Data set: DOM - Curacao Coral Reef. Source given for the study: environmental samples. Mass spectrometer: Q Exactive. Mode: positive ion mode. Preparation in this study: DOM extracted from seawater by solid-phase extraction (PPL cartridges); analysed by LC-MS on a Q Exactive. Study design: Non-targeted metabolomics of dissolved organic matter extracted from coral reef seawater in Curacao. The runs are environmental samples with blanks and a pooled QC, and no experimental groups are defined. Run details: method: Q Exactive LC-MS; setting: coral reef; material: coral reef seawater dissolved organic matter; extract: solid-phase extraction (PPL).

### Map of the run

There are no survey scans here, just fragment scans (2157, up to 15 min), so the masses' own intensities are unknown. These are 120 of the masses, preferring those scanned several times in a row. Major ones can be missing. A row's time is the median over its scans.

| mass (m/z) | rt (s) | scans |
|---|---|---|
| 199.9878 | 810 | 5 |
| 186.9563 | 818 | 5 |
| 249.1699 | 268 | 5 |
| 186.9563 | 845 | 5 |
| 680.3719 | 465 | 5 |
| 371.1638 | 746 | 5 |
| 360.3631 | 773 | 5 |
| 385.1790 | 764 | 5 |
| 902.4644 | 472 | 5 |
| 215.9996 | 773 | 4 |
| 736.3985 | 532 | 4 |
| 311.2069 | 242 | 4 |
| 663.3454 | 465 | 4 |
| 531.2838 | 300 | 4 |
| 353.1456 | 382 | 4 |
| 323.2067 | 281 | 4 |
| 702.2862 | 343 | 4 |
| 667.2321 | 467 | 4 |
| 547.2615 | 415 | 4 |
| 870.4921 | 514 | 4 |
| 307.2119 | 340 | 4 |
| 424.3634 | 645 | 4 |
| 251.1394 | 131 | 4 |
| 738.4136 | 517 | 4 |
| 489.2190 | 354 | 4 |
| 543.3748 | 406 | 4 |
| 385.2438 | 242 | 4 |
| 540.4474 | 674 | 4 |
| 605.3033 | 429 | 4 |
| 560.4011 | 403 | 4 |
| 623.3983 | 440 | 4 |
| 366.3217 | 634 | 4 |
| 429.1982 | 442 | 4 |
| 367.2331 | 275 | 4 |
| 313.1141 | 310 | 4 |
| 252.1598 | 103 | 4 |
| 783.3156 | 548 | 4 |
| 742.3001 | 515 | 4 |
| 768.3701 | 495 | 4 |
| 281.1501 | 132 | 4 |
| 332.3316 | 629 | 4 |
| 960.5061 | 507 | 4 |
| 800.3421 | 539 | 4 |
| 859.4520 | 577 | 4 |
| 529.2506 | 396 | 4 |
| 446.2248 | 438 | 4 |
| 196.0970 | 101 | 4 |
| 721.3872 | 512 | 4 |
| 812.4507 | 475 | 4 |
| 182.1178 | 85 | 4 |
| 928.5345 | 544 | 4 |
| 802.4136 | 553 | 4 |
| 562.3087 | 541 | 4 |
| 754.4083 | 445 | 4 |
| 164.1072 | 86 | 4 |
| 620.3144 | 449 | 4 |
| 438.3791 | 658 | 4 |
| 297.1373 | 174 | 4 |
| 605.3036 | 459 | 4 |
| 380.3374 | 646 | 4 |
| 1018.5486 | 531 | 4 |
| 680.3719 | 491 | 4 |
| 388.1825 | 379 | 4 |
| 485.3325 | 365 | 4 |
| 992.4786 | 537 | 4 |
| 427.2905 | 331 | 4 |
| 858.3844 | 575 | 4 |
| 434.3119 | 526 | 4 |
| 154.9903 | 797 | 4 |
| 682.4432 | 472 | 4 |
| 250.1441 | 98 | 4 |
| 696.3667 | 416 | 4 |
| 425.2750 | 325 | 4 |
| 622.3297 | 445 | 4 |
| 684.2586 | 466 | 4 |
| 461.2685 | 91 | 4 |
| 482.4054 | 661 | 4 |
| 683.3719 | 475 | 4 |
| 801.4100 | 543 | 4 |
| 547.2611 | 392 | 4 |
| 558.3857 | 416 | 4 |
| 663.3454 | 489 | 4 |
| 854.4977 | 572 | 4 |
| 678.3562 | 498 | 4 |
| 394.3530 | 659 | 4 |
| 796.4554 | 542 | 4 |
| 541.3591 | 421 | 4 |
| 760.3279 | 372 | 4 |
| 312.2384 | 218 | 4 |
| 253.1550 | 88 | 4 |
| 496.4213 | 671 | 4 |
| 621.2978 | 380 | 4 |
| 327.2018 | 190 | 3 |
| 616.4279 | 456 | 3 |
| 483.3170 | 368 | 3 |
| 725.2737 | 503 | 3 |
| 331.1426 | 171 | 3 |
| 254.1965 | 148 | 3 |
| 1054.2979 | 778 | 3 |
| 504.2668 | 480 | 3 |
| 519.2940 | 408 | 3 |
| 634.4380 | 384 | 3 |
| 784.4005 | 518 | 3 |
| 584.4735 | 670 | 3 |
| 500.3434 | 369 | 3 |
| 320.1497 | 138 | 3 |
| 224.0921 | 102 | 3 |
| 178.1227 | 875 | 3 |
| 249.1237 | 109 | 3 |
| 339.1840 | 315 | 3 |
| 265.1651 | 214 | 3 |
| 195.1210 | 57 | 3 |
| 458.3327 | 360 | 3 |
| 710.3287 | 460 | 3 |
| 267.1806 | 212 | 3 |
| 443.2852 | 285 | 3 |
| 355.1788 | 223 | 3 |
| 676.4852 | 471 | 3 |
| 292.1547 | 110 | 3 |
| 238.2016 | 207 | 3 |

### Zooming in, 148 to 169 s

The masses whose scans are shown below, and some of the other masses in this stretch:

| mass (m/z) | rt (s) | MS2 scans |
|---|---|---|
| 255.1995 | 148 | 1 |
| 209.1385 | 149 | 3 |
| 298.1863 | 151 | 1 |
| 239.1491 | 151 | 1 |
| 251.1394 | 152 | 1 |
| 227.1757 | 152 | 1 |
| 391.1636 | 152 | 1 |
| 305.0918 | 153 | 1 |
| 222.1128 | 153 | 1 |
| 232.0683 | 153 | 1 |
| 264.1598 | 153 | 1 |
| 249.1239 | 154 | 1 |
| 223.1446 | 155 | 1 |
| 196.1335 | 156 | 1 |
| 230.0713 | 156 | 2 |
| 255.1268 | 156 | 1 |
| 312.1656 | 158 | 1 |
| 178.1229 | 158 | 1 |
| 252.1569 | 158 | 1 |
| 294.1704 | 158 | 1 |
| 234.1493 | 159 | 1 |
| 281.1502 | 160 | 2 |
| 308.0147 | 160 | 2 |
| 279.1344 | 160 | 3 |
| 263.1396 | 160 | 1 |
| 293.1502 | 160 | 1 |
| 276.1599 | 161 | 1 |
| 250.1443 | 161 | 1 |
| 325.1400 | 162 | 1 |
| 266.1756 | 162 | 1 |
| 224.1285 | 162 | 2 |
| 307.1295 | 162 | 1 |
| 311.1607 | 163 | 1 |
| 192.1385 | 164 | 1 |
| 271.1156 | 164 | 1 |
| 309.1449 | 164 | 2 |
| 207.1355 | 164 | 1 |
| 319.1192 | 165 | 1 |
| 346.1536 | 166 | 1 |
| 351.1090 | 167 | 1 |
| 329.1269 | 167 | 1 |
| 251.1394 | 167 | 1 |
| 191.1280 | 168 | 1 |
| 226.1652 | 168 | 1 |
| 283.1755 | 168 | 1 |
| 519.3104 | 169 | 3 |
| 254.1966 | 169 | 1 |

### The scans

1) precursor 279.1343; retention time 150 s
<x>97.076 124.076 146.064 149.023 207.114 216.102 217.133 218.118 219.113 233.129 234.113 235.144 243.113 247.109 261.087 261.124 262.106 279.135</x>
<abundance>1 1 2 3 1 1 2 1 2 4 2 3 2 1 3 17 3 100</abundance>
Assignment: Ion formula C14H19N2O4+; adduct and structure open.
Annotated peaks: m/z 97.076 C5H9N2+; m/z 124.076 C7H10NO+; m/z 149.023 C8H5O3+; m/z 216.102 C13H14NO2+ loss of CH5NO2; m/z 217.133 C13H17N2O+ loss of CH2O3; m/z 218.118 C13H16NO2+ loss of CH3NO2; m/z 219.113 C12H15N2O2+ loss of C2H4O2; m/z 233.129 C13H17N2O2+ loss of CH2O2; m/z 234.113 C13H16NO3+ loss of CH3NO; m/z 235.144 C13H19N2O2+ loss of CO2; m/z 243.113 C14H15N2O2+ loss of 2 H2O; m/z 247.109 C13H15N2O3+ loss of CH4O; m/z 261.124 C14H17N2O3+ loss of H2O; m/z 279.135 C14H19N2O4+ precursor

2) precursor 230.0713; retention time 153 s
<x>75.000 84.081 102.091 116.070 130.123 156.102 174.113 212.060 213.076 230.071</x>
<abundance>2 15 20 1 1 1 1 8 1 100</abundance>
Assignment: Mass differences fit H2O to 212.060. Low-mass fragments fit 102.091 C5H12NO+.

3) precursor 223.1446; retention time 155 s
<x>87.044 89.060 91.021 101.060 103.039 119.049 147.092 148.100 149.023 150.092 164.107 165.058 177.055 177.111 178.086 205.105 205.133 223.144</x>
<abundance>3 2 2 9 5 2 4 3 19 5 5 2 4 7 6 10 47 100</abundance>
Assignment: Ion formula C12H19N2O2+; adduct and structure open.
Annotated peaks: m/z 87.044 C4H7O2+; m/z 101.060 C5H9O2+; m/z 119.049 C8H7O+; m/z 147.092 C9H11N2+ loss of C3H8O2; m/z 150.092 C9H12NO+ loss of C3H7NO; m/z 164.107 C10H14NO+ loss of C2H5NO; m/z 178.086 C10H12NO2+ loss of C2H7N; m/z 205.133 C12H17N2O+ loss of H2O; m/z 223.144 C12H19N2O2+ precursor

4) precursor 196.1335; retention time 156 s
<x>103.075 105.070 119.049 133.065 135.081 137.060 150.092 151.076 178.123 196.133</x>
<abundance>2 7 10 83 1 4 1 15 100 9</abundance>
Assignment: Ion formula C11H18NO2+; adduct and structure open.
Annotated peaks: m/z 105.070 C8H9+ loss of C3H9NO2; m/z 119.049 C8H7O+; m/z 133.065 C9H9O+; m/z 151.076 C9H11O2+ loss of C2H7N; m/z 178.123 C11H16NO+ loss of H2O; m/z 196.133 C11H18NO2+ precursor

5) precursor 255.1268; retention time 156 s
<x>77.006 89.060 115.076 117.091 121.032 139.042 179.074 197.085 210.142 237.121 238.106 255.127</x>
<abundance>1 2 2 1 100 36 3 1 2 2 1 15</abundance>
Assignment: Candidate ion formulas, none certain: C10H23O5S+, score 0.30.

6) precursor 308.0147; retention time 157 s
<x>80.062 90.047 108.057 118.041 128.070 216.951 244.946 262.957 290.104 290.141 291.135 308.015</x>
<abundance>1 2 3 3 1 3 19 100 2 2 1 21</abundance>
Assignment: Candidate ion formulas, none certain: C7H12NNaO9P+, score 0.63; C14H11ClNO3S+, score 0.29. Top candidate: [M+Na]+ of C7H12NO9P. Mass differences fit C2H7N to 262.957.

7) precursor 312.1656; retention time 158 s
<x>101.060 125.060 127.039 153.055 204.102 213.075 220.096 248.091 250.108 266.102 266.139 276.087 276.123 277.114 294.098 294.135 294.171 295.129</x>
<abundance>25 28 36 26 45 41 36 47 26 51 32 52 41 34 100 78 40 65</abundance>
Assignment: Tentative composition C12H26NO8+. Another ion of the same compound would help confirm this.

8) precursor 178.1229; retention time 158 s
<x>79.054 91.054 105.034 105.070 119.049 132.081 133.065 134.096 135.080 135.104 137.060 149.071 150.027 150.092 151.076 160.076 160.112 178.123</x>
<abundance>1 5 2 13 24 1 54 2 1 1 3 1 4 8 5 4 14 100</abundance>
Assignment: Likely formula C11H15NO ([M+H]+, ion C11H16NO+).
Annotated peaks: m/z 91.054 C7H7+ loss of C4H9NO; m/z 105.034 C7H5O+ loss of C4H11N; m/z 105.070 C8H9+ loss of C3H7NO; m/z 119.049 C8H7O+ loss of C3H9N; m/z 133.065 C9H9O+ loss of C2H7N; m/z 150.092 C9H12NO+ loss of C2H4; m/z 160.112 C11H14N+ loss of H2O; m/z 178.123 C11H16NO+ precursor

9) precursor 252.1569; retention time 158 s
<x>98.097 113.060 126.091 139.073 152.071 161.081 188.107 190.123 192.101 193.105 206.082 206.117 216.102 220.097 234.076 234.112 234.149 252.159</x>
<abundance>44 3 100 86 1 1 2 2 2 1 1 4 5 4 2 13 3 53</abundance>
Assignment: Low-mass fragments fit 126.091 C7H12NO+, 98.097 C6H12N+.

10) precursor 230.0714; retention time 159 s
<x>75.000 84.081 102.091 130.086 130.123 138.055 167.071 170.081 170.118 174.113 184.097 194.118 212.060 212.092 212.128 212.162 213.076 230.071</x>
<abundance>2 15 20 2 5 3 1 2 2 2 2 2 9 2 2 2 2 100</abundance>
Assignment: Mass differences fit H2O to 212.060. Low-mass fragments fit 170.081 C8H12NO3+, 167.071 C9H11O3+, 102.091 C5H12NO+.

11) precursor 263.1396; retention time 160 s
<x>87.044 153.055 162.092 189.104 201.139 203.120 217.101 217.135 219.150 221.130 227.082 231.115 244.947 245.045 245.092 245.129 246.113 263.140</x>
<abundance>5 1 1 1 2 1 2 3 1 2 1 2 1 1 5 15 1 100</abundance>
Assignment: Ion formula C14H19N2O3+; adduct and structure open.
Annotated peaks: m/z 87.044 C4H7O2+; m/z 153.055 C8H9O3+; m/z 162.092 C10H12NO+; m/z 201.139 C13H17N2+ loss of CH2O3; m/z 219.150 C13H19N2O+ loss of CO2; m/z 245.129 C14H17N2O2+ loss of H2O; m/z 246.113 C14H16NO3+ loss of NH3; m/z 263.140 C14H19N2O3+ precursor

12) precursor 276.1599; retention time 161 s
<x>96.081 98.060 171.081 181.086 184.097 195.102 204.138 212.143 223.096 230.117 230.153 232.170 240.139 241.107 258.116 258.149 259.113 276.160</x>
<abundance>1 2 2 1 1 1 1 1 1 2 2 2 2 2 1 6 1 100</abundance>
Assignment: Ion formula C16H22NO3+; adduct and structure open.
Annotated peaks: m/z 96.081 C6H10N+; m/z 98.060 C5H8NO+; m/z 171.081 C12H11O+; m/z 181.086 C10H13O3+ loss of C6H9N; m/z 184.097 C9H14NO3+ loss of C7H8; m/z 195.102 C11H15O3+ loss of C5H7N; m/z 204.138 C13H18NO+ loss of C3H4O2; m/z 212.143 C15H18N+ loss of CH2O2 + H2O; m/z 230.117 C14H16NO2+ loss of C2H6O; m/z 230.153 C15H20NO+ loss of CH2O2; m/z 232.170 C15H22NO+ loss of CO2; m/z 240.139 C16H18NO+ loss of 2 H2O; m/z 258.149 C16H20NO2+ loss of H2O; m/z 276.160 C16H22NO3+ precursor

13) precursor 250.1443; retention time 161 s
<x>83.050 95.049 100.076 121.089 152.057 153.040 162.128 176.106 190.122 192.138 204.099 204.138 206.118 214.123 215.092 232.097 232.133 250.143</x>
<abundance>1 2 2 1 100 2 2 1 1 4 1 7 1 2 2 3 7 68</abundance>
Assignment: Tentative composition C14H20NO3+.

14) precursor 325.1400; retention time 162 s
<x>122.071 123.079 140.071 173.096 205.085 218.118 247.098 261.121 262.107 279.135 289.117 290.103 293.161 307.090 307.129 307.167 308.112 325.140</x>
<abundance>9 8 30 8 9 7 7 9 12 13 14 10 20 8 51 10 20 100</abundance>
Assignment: Ion formula C15H21N2O6+; adduct and structure open.
Annotated peaks: m/z 140.071 C7H10NO2+; m/z 173.096 C12H13O+; m/z 218.118 C13H16NO2+; m/z 262.107 C14H16NO4+ loss of CH5NO2; m/z 279.135 C14H19N2O4+ loss of CH2O2; m/z 290.103 C15H16NO5+ loss of H2O + NH3; m/z 307.129 C15H19N2O5+ loss of H2O; m/z 325.140 C15H21N2O6+ precursor

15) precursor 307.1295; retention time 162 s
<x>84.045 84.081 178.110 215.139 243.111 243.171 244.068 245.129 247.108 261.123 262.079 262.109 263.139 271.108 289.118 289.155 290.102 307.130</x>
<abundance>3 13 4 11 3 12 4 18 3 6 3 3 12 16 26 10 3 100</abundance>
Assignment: Tentative composition C15H19N2O5+.
Annotated peaks: m/z 84.045 C4H6NO+; m/z 84.081 C5H10N+; m/z 178.110 C10H14N2O+•; m/z 245.129 C14H17N2O2+ loss of CH2O3; m/z 247.108 C13H15N2O3+ loss of C2H4O2; m/z 261.123 C14H17N2O3+ loss of CH2O2; m/z 263.139 C14H19N2O3+ loss of CO2; m/z 271.108 C15H15N2O3+ loss of 2 H2O; m/z 289.118 C15H17N2O4+ loss of H2O; m/z 290.102 C15H16NO5+ loss of NH3; m/z 307.130 C15H19N2O5+ precursor

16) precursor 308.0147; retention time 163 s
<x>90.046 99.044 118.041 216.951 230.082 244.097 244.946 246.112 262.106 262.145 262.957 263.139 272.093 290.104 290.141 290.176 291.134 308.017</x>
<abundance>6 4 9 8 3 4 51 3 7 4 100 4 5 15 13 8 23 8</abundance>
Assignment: Candidate ion formulas, none certain: C14H11ClNO3S+, score 0.44. Mass differences fit C2H7N to 262.957.

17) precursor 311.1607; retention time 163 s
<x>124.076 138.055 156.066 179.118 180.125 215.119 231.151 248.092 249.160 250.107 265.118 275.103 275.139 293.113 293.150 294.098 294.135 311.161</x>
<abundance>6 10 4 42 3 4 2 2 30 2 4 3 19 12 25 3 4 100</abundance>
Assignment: Tentative composition C15H23N2O5+.
Annotated peaks: m/z 124.076 C7H10NO+; m/z 138.055 C7H8NO2+; m/z 156.066 C7H10NO3+; m/z 179.118 C10H15N2O+; m/z 215.119 C13H15N2O+; m/z 248.092 C13H14NO4+; m/z 249.160 C14H21N2O2+ loss of CH2O3; m/z 250.107 C13H16NO4+ loss of C2H7NO; m/z 265.118 C13H17N2O4+ loss of C2H6O; m/z 275.139 C15H19N2O3+ loss of 2 H2O; m/z 293.150 C15H21N2O4+ loss of H2O; m/z 311.161 C15H23N2O5+ precursor

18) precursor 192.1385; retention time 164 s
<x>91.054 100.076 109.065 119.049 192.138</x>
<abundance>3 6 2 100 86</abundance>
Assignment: Ion formula C12H18NO+; adduct and structure open.
Annotated peaks: m/z 100.076 C5H10NO+ loss of C7H8; m/z 119.049 C8H7O+ loss of C4H11N; m/z 192.138 C12H18NO+ precursor

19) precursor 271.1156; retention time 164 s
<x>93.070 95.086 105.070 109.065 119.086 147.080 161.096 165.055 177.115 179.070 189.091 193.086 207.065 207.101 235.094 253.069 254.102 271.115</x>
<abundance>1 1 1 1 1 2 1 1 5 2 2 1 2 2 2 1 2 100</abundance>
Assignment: Tentative composition C11H20NaO6+. This spectrum alone may not be enough to confirm it.
Annotated peaks: m/z 93.070 C7H9+; m/z 95.086 C7H11+; m/z 105.070 C8H9+; m/z 109.065 C7H9O+; m/z 119.086 C9H11+; m/z 147.080 C10H11O+; m/z 165.055 C9H9O3+; m/z 179.070 C10H11O3+; m/z 193.086 C11H13O3+; m/z 271.115 C11H20NaO6+ precursor

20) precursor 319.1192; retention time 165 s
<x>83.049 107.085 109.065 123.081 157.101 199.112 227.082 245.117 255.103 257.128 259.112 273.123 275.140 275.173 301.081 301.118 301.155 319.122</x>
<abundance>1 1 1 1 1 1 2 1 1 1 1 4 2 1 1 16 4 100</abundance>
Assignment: Likely metal adduct ion.

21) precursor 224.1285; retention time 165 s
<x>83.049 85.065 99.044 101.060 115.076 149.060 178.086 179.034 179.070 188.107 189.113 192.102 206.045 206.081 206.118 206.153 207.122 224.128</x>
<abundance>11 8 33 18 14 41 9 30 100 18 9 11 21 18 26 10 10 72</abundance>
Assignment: Ion formula C12H18NO3+; adduct and structure open.
Annotated peaks: m/z 83.049 C5H7O+; m/z 85.065 C5H9O+; m/z 99.044 C5H7O2+; m/z 101.060 C5H9O2+; m/z 115.076 C6H11O2+; m/z 149.060 C9H9O2+ loss of C3H9NO; m/z 178.086 C10H12NO2+ loss of C2H6O; m/z 179.070 C10H11O3+ loss of C2H7N; m/z 188.107 C12H14NO+ loss of 2 H2O; m/z 192.102 C11H14NO2+ loss of CH4O; m/z 206.118 C12H16NO2+ loss of H2O; m/z 224.128 C12H18NO3+ precursor

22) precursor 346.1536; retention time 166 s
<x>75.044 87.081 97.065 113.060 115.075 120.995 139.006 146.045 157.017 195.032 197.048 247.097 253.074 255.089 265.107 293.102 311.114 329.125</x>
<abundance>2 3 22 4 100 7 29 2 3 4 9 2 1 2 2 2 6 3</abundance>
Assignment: Tentative composition C12H28NO8S+. Another ion of the same compound would help confirm this.
Annotated peaks: m/z 97.065 C6H9O+; m/z 113.060 C6H9O2+; m/z 115.075 C6H11O2+; m/z 120.995 C3H5O3S+; m/z 139.006 C3H7O4S+; m/z 197.048 C6H13O5S+

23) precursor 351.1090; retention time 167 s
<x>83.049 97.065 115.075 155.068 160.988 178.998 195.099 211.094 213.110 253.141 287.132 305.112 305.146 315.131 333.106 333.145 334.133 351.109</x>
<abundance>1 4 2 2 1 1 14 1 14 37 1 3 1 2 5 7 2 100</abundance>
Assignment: Tentative composition C12H24NaO8S+.
Annotated peaks: m/z 97.065 C6H9O+; m/z 115.075 C6H11O2+; m/z 155.068 C6H12NaO3+; m/z 195.099 C9H16NaO3+; m/z 213.110 C9H18NaO4+; m/z 253.141 C12H22NaO4+ loss of H2O4S; m/z 351.109 C12H24NaO8S+ precursor

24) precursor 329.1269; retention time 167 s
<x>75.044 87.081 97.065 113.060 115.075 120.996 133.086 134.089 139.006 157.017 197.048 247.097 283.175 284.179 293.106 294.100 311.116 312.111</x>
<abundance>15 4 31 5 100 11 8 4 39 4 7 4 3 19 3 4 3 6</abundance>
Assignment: Tentative composition C12H25O8S+. Another ion of the same compound would help confirm this.
Annotated peaks: m/z 75.044 C3H7O2+; m/z 87.081 C5H11O+; m/z 97.065 C6H9O+; m/z 113.060 C6H9O2+; m/z 115.075 C6H11O2+; m/z 120.996 C3H5O3S+; m/z 133.086 C6H13O3+; m/z 139.006 C3H7O4S+; m/z 197.048 C6H13O5S+

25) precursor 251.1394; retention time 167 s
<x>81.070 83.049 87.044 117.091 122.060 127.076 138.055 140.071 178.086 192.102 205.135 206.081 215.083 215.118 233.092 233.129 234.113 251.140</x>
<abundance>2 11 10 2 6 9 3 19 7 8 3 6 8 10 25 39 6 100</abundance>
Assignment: Likely formula C13H18N2O3 ([M+H]+, ion C13H19N2O3+).
Annotated peaks: m/z 81.070 C6H9+; m/z 83.049 C5H7O+; m/z 87.044 C4H7O2+; m/z 117.091 C6H13O2+; m/z 122.060 C7H8NO+; m/z 127.076 C7H11O2+; m/z 138.055 C7H8NO2+; m/z 140.071 C7H10NO2+; m/z 178.086 C10H12NO2+ loss of C3H7NO; m/z 192.102 C11H14NO2+ loss of C2H5NO; m/z 206.081 C11H12NO3+ loss of C2H7N; m/z 215.118 C13H15N2O+ loss of 2 H2O; m/z 233.129 C13H17N2O2+ loss of H2O; m/z 234.113 C13H16NO3+ loss of NH3; m/z 251.140 C13H19N2O3+ precursor
Chance of each structure for C13H18N2O3 [M+H]+: Cladosin C (major tautomer), CC(C)=C1NC(=O)C(C(=N)C=CCC(C)O)=C1O: 13%; not listed: 87%

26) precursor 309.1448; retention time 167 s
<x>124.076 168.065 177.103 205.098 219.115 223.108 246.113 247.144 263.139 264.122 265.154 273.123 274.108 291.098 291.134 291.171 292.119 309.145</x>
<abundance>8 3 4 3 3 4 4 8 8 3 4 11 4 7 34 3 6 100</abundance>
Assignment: Ion formula C15H21N2O5+; adduct and structure open.
Annotated peaks: m/z 124.076 C7H10NO+; m/z 168.065 C8H10NO3+; m/z 177.103 C10H13N2O+; m/z 205.098 C11H13N2O2+; m/z 223.108 C11H15N2O3+ loss of C4H6O2; m/z 246.113 C14H16NO3+ loss of CH5NO2; m/z 247.144 C14H19N2O2+ loss of CH2O3; m/z 263.139 C14H19N2O3+ loss of CH2O2; m/z 265.154 C14H21N2O3+ loss of CO2; m/z 273.123 C15H17N2O3+ loss of 2 H2O; m/z 274.108 C15H16NO4+ loss of H2O + NH3; m/z 291.134 C15H19N2O4+ loss of H2O; m/z 292.119 C15H18NO5+ loss of NH3; m/z 309.145 C15H21N2O5+ precursor

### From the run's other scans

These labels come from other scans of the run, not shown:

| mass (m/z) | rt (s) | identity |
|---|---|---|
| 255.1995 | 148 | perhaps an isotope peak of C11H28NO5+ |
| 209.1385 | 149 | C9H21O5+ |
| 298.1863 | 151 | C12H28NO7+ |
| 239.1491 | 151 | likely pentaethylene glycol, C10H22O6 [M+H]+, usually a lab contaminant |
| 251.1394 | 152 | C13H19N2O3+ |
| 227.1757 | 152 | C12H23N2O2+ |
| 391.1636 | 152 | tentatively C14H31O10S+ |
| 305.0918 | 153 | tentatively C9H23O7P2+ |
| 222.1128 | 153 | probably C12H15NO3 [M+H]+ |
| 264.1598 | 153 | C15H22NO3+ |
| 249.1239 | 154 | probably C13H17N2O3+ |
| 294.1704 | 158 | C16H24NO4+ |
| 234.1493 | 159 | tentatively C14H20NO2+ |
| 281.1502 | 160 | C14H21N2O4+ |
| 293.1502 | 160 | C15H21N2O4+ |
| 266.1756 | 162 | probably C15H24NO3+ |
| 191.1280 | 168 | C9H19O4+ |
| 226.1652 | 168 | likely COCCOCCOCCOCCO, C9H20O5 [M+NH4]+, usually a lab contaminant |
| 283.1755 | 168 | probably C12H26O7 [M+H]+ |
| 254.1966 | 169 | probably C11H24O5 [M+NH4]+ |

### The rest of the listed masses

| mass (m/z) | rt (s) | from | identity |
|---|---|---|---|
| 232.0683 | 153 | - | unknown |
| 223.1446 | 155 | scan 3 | C12H19N2O2+ |
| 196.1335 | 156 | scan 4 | C11H18NO2+ |
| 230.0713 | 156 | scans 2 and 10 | unknown |
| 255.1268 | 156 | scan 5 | unknown |
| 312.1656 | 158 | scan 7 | tentatively C12H26NO8+ |
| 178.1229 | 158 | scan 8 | probably C11H15NO [M+H]+ |
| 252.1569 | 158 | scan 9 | unknown |
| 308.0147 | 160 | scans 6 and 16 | unknown |
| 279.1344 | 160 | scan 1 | C14H19N2O4+ |
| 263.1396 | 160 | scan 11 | C14H19N2O3+ |
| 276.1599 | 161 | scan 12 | C16H22NO3+ |
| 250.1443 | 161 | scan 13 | tentatively C14H20NO3+ |
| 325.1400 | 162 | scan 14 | C15H21N2O6+ |
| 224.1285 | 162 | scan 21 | C12H18NO3+ |
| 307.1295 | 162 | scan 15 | tentatively C15H19N2O5+ |
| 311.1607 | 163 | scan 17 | tentatively C15H23N2O5+ |
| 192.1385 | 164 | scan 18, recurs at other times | C12H18NO+ (perhaps background, or a peak's tail) |
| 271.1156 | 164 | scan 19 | tentatively C11H20NaO6+ |
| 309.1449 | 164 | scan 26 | C15H21N2O5+ |
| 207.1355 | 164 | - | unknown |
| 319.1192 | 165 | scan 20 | probably a metal adduct ion |
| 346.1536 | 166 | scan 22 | tentatively C12H28NO8S+ |
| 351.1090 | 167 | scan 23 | tentatively C12H24NaO8S+ |
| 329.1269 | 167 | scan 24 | tentatively C12H25O8S+ |
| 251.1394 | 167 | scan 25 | probably C13H18N2O3 [M+H]+ |
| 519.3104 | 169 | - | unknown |